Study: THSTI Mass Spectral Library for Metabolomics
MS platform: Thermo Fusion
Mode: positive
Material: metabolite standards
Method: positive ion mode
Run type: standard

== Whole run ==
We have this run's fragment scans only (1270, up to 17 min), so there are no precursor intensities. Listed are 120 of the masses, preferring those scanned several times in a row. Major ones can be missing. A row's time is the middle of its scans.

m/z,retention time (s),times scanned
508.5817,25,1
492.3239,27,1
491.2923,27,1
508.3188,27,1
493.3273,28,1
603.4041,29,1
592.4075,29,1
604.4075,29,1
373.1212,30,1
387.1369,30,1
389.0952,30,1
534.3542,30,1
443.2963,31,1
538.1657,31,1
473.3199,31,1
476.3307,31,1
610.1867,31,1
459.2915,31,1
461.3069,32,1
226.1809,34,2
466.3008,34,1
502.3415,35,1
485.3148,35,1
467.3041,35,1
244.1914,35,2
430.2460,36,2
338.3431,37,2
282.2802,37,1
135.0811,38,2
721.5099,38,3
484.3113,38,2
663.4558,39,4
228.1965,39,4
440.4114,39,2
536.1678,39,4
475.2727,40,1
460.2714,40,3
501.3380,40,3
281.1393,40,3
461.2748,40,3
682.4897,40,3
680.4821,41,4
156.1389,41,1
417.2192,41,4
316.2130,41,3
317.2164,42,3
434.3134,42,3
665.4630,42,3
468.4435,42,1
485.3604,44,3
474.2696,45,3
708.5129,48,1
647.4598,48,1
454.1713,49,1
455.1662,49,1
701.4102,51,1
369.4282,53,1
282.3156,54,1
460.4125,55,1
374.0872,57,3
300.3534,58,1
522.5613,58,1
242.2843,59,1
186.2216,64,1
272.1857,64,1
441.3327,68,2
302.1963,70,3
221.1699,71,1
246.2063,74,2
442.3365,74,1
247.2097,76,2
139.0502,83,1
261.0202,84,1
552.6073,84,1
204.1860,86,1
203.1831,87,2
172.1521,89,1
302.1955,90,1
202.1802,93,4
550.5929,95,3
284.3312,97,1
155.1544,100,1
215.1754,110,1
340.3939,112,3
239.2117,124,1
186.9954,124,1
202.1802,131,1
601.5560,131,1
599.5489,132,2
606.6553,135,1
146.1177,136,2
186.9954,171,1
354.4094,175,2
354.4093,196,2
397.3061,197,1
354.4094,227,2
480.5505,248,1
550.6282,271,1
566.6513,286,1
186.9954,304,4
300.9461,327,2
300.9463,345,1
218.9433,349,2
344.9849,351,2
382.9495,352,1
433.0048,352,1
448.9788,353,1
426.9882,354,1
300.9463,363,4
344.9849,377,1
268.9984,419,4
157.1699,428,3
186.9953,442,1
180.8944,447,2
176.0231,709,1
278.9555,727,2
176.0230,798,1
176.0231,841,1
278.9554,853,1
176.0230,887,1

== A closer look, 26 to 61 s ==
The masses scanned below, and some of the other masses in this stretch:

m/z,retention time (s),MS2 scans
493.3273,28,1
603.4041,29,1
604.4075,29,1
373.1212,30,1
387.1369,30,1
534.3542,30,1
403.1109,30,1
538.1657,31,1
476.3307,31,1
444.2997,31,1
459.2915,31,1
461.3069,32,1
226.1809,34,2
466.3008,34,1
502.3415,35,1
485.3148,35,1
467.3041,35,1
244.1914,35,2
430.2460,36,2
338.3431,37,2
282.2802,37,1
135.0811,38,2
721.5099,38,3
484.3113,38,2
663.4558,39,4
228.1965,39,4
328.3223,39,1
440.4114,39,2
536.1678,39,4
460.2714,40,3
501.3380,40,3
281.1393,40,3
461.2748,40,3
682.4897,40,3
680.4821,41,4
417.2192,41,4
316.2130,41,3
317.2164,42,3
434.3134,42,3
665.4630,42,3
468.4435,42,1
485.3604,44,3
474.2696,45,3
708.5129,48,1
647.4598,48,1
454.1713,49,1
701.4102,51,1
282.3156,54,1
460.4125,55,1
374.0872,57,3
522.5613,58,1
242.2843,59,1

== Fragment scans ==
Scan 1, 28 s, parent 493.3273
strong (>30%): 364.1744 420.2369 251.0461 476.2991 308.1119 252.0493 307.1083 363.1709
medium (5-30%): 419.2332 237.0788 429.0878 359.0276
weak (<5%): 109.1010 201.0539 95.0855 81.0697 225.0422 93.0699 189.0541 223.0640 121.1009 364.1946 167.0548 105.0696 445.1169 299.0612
Best ion formula, uncertain: C28H47NO4P+. The selected precursor is its M+1 isotope peak.

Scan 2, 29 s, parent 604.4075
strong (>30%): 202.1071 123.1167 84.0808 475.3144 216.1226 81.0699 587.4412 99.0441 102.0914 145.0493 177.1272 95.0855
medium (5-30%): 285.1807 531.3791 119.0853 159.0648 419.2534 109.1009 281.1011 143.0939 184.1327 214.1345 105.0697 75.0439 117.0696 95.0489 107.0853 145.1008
By mass alone: 145.1008 C11H13+, 123.1167 C9H15+, 119.0853 C9H11+, 117.0696 C9H9+, 109.1009 C8H13+, 107.0853 C8H11+, 105.0697 C8H9+, 95.0855 C7H11+, 84.0808 C5H10N+, 81.0699 C6H9+, 75.0439 C3H7O2+. Commonly read as 84.0808 (lysine or pipecolate immonium), though other structures fit. Candidate ion formulas, none certain: C31H58NO10+, score 0.23.

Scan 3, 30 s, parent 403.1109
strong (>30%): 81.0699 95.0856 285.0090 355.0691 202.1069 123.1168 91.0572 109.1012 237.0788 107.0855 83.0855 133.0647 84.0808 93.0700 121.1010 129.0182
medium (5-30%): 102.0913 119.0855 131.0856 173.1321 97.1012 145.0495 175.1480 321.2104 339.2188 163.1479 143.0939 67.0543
By mass alone: 173.1321 C13H17+, 163.1479 C12H19+, 131.0856 C10H11+, 123.1168 C9H15+, 121.1010 C9H13+, 119.0855 C9H11+, 109.1012 C8H13+, 107.0855 C8H11+, 97.1012 C7H13+, 95.0856 C7H11+, 93.0700 C7H9+, 84.0808 C5H10N+, 83.0855 C6H11+, 81.0699 C6H9+, 67.0543 C5H7+. Commonly read as 84.0808 (lysine or pipecolate immonium), though other structures fit.

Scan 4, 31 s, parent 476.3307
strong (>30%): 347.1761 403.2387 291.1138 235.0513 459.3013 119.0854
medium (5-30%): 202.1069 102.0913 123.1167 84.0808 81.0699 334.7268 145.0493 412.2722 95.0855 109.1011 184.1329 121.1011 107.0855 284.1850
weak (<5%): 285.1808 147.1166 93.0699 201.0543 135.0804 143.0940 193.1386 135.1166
Best ion formula, uncertain: C28H47NO3P+.
Annotated peaks:
  81.0699 C6H9+
  84.0808 C5H10N+
  95.0855 C7H11+
  107.0855 C8H11+
  109.1011 C8H13+
  119.0854 C9H11+
  121.1011 C9H13+
  123.1167 C9H15+
  147.1166 C11H15+
  235.0513 C12H12O3P+
  291.1138 C16H20O3P+
  347.1761 C20H28O3P+
  403.2387 C24H36O3P+ (loss of C4H11N)
  459.3013 C28H44O3P+ (loss of NH3)

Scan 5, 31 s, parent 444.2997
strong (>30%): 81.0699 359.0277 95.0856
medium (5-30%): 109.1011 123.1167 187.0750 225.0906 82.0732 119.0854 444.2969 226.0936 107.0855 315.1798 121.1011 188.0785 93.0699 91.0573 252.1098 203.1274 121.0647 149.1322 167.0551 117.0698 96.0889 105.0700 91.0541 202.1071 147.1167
Likely formula C31H40O3 ([M+H-H2O]+, ion C31H39O2+). The selected precursor is its M+1 isotope peak.

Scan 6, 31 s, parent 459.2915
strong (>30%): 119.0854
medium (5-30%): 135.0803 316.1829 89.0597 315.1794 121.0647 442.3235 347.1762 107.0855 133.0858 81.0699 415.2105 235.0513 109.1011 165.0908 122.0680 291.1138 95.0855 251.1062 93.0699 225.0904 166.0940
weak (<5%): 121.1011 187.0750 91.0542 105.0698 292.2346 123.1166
By mass alone: 119.0854 C9H11+, 109.1011 C8H13+, 107.0855 C8H11+, 95.0855 C7H11+, 93.0699 C7H9+, 89.0597 C4H9O2+, 81.0699 C6H9+. Commonly read as 89.0597 (polyethylene glycol unit), though other structures fit. Candidate ion formulas, none certain: C23H43N2O5S+, score 0.28.

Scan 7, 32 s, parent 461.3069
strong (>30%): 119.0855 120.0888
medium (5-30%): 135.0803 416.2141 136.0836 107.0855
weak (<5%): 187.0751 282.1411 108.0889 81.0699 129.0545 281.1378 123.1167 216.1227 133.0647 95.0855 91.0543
Best ion formula, uncertain: C31H41O3+. Another ion of the same compound would help confirm this.
Annotated peaks:
  107.0855 C8H11+
  119.0855 C9H11+
  135.0803 C9H11O+

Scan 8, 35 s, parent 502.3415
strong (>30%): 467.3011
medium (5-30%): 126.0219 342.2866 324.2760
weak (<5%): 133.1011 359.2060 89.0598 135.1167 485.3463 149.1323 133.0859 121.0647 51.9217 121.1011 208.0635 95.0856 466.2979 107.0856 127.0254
Ion formula C26H49N2O5S+; adduct and structure open. The selected precursor is its M+1 isotope peak.

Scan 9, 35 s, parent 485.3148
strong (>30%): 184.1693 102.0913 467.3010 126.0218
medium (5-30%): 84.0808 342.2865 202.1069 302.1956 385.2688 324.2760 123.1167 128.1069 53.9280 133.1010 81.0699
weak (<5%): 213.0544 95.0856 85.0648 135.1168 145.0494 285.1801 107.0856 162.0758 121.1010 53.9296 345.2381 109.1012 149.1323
Tentatively Taurolithocholic acid, CC(CCC(=O)NCCS(=O)(=O)O)C1CCC2C3CCC4CC(O)CCC4(C)C3CCC12C (C26H45NO5S, [M+H]+). The selected precursor is its M+1 isotope peak.

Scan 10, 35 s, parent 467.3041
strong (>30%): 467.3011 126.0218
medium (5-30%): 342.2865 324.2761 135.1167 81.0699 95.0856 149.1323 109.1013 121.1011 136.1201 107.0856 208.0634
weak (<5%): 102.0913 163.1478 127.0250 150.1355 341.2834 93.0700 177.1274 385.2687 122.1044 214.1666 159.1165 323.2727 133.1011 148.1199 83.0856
Taurolithocholic acid, CC(CCC(=O)NCCS(=O)(=O)O)C1CCC2C3CCC4CC(O)CCC4(C)C3CCC12C or a close isomer (C26H45NO5S, [M+H-H2O]+). The selected precursor is its M+1 isotope peak.

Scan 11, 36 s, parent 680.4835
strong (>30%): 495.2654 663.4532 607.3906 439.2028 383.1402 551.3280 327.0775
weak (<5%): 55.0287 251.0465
Likely Tris(2,4-di-tert-butylphenyl)phosphate, CC(C)(C)c1ccc(OP(=O)(Oc2ccc(C(C)(C)C)cc2C(C)(C)C)Oc2ccc(C(C)(C)C)cc2C(C)(C)C)c(C(C)(C)C)c1 (C42H63O4P, [M+NH4]+).
Possible structures for C42H63O4P [M+NH4]+ (probability):
  Tris(2,4-di-tert-butylphenyl)phosphate, CC(C)(C)c1ccc(OP(=O)(Oc2ccc(C(C)(C)C)cc2C(C)(C)C)Oc2ccc(C(C)(C)C)cc2C(C)(C)C)c(C(C)(C)C)c1 0.84
  none of these 0.16
Annotated peaks:
  327.0775 C18H16O4P+
  383.1402 C22H24O4P+
  439.2028 C26H32O4P+
  495.2654 C30H40O4P+
  551.3280 C34H48O4P+
  607.3906 C38H56O4P+ (loss of C4H11N)
  663.4532 C42H64O4P+ (loss of NH3)

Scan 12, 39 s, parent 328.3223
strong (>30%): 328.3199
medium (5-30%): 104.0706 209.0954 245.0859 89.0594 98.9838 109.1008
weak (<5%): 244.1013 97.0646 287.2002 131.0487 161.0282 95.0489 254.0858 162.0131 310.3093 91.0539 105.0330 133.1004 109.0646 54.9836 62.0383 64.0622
Ion formula C20H42NO2+; adduct and structure open.

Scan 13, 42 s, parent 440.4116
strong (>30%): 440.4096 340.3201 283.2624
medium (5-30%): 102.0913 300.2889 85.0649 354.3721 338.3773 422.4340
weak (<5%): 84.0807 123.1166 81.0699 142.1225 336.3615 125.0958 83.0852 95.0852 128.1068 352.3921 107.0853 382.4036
Likely formula C27H53NO3 ([M+H]+, ion C27H54NO3+).
Possible structures for C27H53NO3 [M+H]+ (probability):
  CCCCCCCCCCCCCCCC(=O)OCCN1C(C)(C)CC(O)CC1(C)C (in silico) 0.20
  none of these 0.80
Annotated peaks:
  81.0699 C6H9+
  84.0807 C5H10N+
  85.0649 C5H9O+
  102.0913 C5H12NO+
  123.1166 C9H15+
  125.0958 C8H13O+
  142.1225 C8H16NO+
  283.2624 C18H35O2+
  300.2889 C18H38NO2+
  336.3615 C23H46N+
  338.3773 C23H48N+
  340.3201 C21H42NO2+
  354.3721 C23H48NO+ (loss of C4H6O2)
  440.4096 C27H54NO3+ precursor

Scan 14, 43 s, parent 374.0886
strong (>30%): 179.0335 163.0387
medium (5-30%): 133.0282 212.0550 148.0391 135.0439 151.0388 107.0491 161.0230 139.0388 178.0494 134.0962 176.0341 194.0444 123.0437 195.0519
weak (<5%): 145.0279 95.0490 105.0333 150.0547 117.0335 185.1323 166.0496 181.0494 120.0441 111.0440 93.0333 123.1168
Best ion formula, uncertain: C18H16NO8+.
Annotated peaks:
  95.0490 C6H7O+
  105.0333 C7H5O+
  107.0491 C7H7O+
  123.0437 C7H7O2+
  133.0282 C8H5O2+
  135.0439 C8H7O2+
  139.0388 C7H7O3+
  145.0279 C9H5O2+
  148.0391 C8H6NO2+
  151.0388 C8H7O3+
  161.0230 C9H5O3+
  163.0387 C9H7O3+
  176.0341 C9H6NO3+
  178.0494 C9H8NO3+
  179.0335 C9H7O4+
  194.0444 C9H8NO4+
  212.0550 C9H10NO5+

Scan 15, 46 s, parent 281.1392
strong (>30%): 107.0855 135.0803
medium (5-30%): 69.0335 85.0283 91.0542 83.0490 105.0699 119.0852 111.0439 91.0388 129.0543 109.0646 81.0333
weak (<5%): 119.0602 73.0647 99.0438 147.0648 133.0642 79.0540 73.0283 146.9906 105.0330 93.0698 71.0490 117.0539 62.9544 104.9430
Ion formula C15H21O5+; adduct and structure open.
Possible structures for C15H22O6 [M+H-H2O]+ (probability):
  Cc1ccc(C2OC(CO)C(O)C(C(O)CO)O2)cc1C 0.27
  Cc1ccc(C2OCC(O)C(C(O)C(O)CO)O2)cc1C 0.09
  Cc1ccc(C2OCC(O)C(C(O)C(O)CO)O2)c(C)c1 0.07
  none of these 0.57
Annotated peaks:
  69.0335 C4H5O+
  73.0647 C4H9O+
  81.0333 C5H5O+
  83.0490 C5H7O+
  85.0283 C4H5O2+
  91.0388 C3H7O3+
  91.0542 C7H7+
  99.0438 C5H7O2+
  105.0699 C8H9+
  107.0855 C8H11+
  109.0646 C7H9O+
  111.0439 C6H7O2+
  119.0852 C9H11+
  129.0543 C6H9O3+
  135.0803 C9H11O+

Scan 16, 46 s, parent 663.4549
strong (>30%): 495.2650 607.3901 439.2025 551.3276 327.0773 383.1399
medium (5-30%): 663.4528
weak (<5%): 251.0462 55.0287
Appears at about the same time as scan 11, and together they fit one molecule, C42H63O4P, as [M+NH4]+ there and [M+H]+ here. Formula C42H63O4P, ion [M+H]+. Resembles Tris(2,4-di-tert-butylphenyl)phosphate (CC(C)(C)c1ccc(OP(=O)(Oc2ccc(C(C)(C)C)cc2C(C)(C)C)Oc2ccc(C(C)(C)C)cc2C(C)(C)C)c(C(C)(C)C)c1) but not peak for peak; possibly an isomer.
Annotated peaks:
  383.1399 C22H24O4P+
  439.2025 C26H32O4P+
  495.2650 C30H40O4P+
  551.3276 C34H48O4P+
  607.3901 C38H56O4P+ (loss of C4H8)
  663.4528 C42H64O4P+ precursor

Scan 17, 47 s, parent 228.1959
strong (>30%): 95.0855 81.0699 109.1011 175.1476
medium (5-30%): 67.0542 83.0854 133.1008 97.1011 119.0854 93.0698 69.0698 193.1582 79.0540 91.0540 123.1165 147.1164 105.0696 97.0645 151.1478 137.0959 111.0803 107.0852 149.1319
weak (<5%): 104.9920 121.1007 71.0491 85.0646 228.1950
Ion formula C13H26NO2+; adduct and structure open.
Annotated peaks:
  67.0542 C5H7+
  69.0698 C5H9+
  71.0491 C4H7O+
  79.0540 C6H7+
  81.0699 C6H9+
  83.0854 C6H11+
  91.0540 C7H7+
  93.0698 C7H9+
  95.0855 C7H11+
  97.0645 C6H9O+
  97.1011 C7H13+
  105.0696 C8H9+
  107.0852 C8H11+
  109.1011 C8H13+
  111.0803 C7H11O+
  119.0854 C9H11+
  121.1007 C9H13+
  123.1165 C9H15+
  133.1008 C10H13+
  147.1164 C11H15+
  149.1319 C11H17+
  151.1478 C11H19+ (loss of C2H7NO2)
  175.1476 C13H19+ (loss of 2 H2O + NH3)
  193.1582 C13H21O+ (loss of H2O + NH3)
  228.1950 C13H26NO2+ precursor

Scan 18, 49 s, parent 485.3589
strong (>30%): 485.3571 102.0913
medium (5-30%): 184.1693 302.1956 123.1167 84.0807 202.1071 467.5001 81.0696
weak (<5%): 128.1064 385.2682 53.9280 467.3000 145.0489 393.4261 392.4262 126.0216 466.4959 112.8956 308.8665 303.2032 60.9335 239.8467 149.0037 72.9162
Likely formula C26H48N2O6 ([M+H]+, ion C26H49N2O6+).
Possible structures for C26H48N2O6 [M+H]+ (probability):
  CC1(C)CC(OC(=O)CCC(=O)OC2CC(C)(C)N(CCO)C(C)(C)C2)CC(C)(C)N1CCO 0.49
  CCON1C(C)(C)CC(OC(=O)CCC(=O)OC2CC(C)(C)N(OCC)C(C)(C)C2)CC1(C)C 0.05
  none of these 0.46
Annotated peaks:
  81.0696 C6H9+
  84.0807 C5H10N+
  102.0913 C5H12NO+
  123.1167 C9H15+
  128.1064 C7H14NO+
  184.1693 C11H22NO+
  202.1071 C9H16NO4+
  302.1956 C15H28NO5+
  385.2682 C20H37N2O5+
  485.3571 C26H49N2O6+ precursor

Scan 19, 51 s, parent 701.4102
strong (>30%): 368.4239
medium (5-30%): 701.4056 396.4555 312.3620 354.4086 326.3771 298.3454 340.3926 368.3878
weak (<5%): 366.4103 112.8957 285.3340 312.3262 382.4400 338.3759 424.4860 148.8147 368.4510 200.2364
Best ion formula, uncertain: C42H63KO4P+. Another ion of the same compound would help confirm this. Much of the strong signal is not assigned to this ion.

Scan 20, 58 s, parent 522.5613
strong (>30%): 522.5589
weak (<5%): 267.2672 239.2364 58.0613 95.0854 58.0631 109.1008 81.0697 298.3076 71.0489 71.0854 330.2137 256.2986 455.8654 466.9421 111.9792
By mass alone: 109.1008 C8H13+, 95.0854 C7H11+, 81.0697 C6H9+, 71.0854 C5H11+.

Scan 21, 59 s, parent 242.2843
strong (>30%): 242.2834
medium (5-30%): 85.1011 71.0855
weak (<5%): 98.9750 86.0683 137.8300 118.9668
Ion formula C16H36N+; adduct and structure open.
Annotated peaks:
  71.0855 C5H11+
  85.1011 C6H13+
  242.2834 C16H36N+ precursor

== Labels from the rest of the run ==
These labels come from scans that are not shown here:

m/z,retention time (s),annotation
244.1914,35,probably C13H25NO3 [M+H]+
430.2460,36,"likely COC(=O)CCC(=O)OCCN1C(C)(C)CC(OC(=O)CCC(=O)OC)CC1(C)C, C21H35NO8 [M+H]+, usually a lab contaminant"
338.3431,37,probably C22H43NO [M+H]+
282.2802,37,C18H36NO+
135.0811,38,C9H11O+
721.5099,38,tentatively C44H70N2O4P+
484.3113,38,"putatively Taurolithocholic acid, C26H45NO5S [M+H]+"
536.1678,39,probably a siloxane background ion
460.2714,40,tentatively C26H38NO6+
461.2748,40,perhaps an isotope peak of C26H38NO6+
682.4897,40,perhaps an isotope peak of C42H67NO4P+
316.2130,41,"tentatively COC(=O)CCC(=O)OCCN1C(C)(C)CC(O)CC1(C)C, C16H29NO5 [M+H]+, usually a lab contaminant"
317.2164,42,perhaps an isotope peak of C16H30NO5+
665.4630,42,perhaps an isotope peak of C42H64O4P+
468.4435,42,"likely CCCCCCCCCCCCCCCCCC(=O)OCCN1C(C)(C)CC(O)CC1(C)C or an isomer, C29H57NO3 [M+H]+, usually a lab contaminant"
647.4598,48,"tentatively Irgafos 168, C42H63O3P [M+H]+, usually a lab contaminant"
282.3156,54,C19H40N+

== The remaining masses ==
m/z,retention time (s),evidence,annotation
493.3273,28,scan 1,perhaps an isotope peak of C28H47NO4P+
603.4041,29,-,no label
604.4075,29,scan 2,no label
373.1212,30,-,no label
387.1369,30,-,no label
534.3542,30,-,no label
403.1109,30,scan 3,no label
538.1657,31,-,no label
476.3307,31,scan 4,tentatively C28H47NO3P+
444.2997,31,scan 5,perhaps an isotope peak of C31H39O2+
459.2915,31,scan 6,no label
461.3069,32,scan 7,tentatively C31H41O3+
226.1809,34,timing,probably [M+H-H2O]+ of the molecule that gives 244.1914 (C13H25NO3)
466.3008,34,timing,probably [M+H-H2O]+ of the molecule that gives 484.3113 (putatively Taurolithocholic acid)
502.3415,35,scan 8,perhaps an isotope peak of C26H49N2O5S+
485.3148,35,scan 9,perhaps an isotope peak of C26H46NO5S+
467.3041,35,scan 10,perhaps an isotope peak of C26H44NO4S+
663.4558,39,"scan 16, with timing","probably [M+H]+ of the molecule that gives 680.4821 (likely Tris(2,4-di-tert-butylphenyl)phosphate), usually a lab contaminant"
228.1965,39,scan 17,C13H26NO2+
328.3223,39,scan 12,probably C20H42NO2+
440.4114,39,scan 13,probably C27H53NO3 [M+H]+
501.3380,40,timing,probably [M+NH4]+ of the molecule that gives 484.3113 (putatively Taurolithocholic acid)
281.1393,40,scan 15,C15H21O5+
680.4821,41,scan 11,"likely Tris(2,4-di-tert-butylphenyl)phosphate, C42H63O4P [M+NH4]+, usually a lab contaminant"
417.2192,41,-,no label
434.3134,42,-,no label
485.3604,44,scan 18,probably C26H48N2O6 [M+H]+
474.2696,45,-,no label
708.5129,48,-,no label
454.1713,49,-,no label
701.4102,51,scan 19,tentatively C42H63KO4P+ (the spectrum may be mixed)
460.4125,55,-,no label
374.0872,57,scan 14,tentatively C18H16NO8+
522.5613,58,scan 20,no label
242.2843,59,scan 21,C16H36N+

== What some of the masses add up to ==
- At 35 s, 2 masses probably come from one molecule, C13H25NO3: 244.1914 [M+H]+ and 226.1809 [M+H-H2O]+.
- At 38 s, 3 masses probably come from one molecule, putatively Taurolithocholic acid (C26H45NO5S): 484.3113 [M+H]+, 501.3380 [M+NH4]+ and 466.3008 [M+H-H2O]+.
- At 41 s, 2 masses probably come from one molecule, likely Tris(2,4-di-tert-butylphenyl)phosphate (C42H63O4P), usually a lab contaminant: 680.4821 [M+NH4]+ and 663.4558 [M+H]+.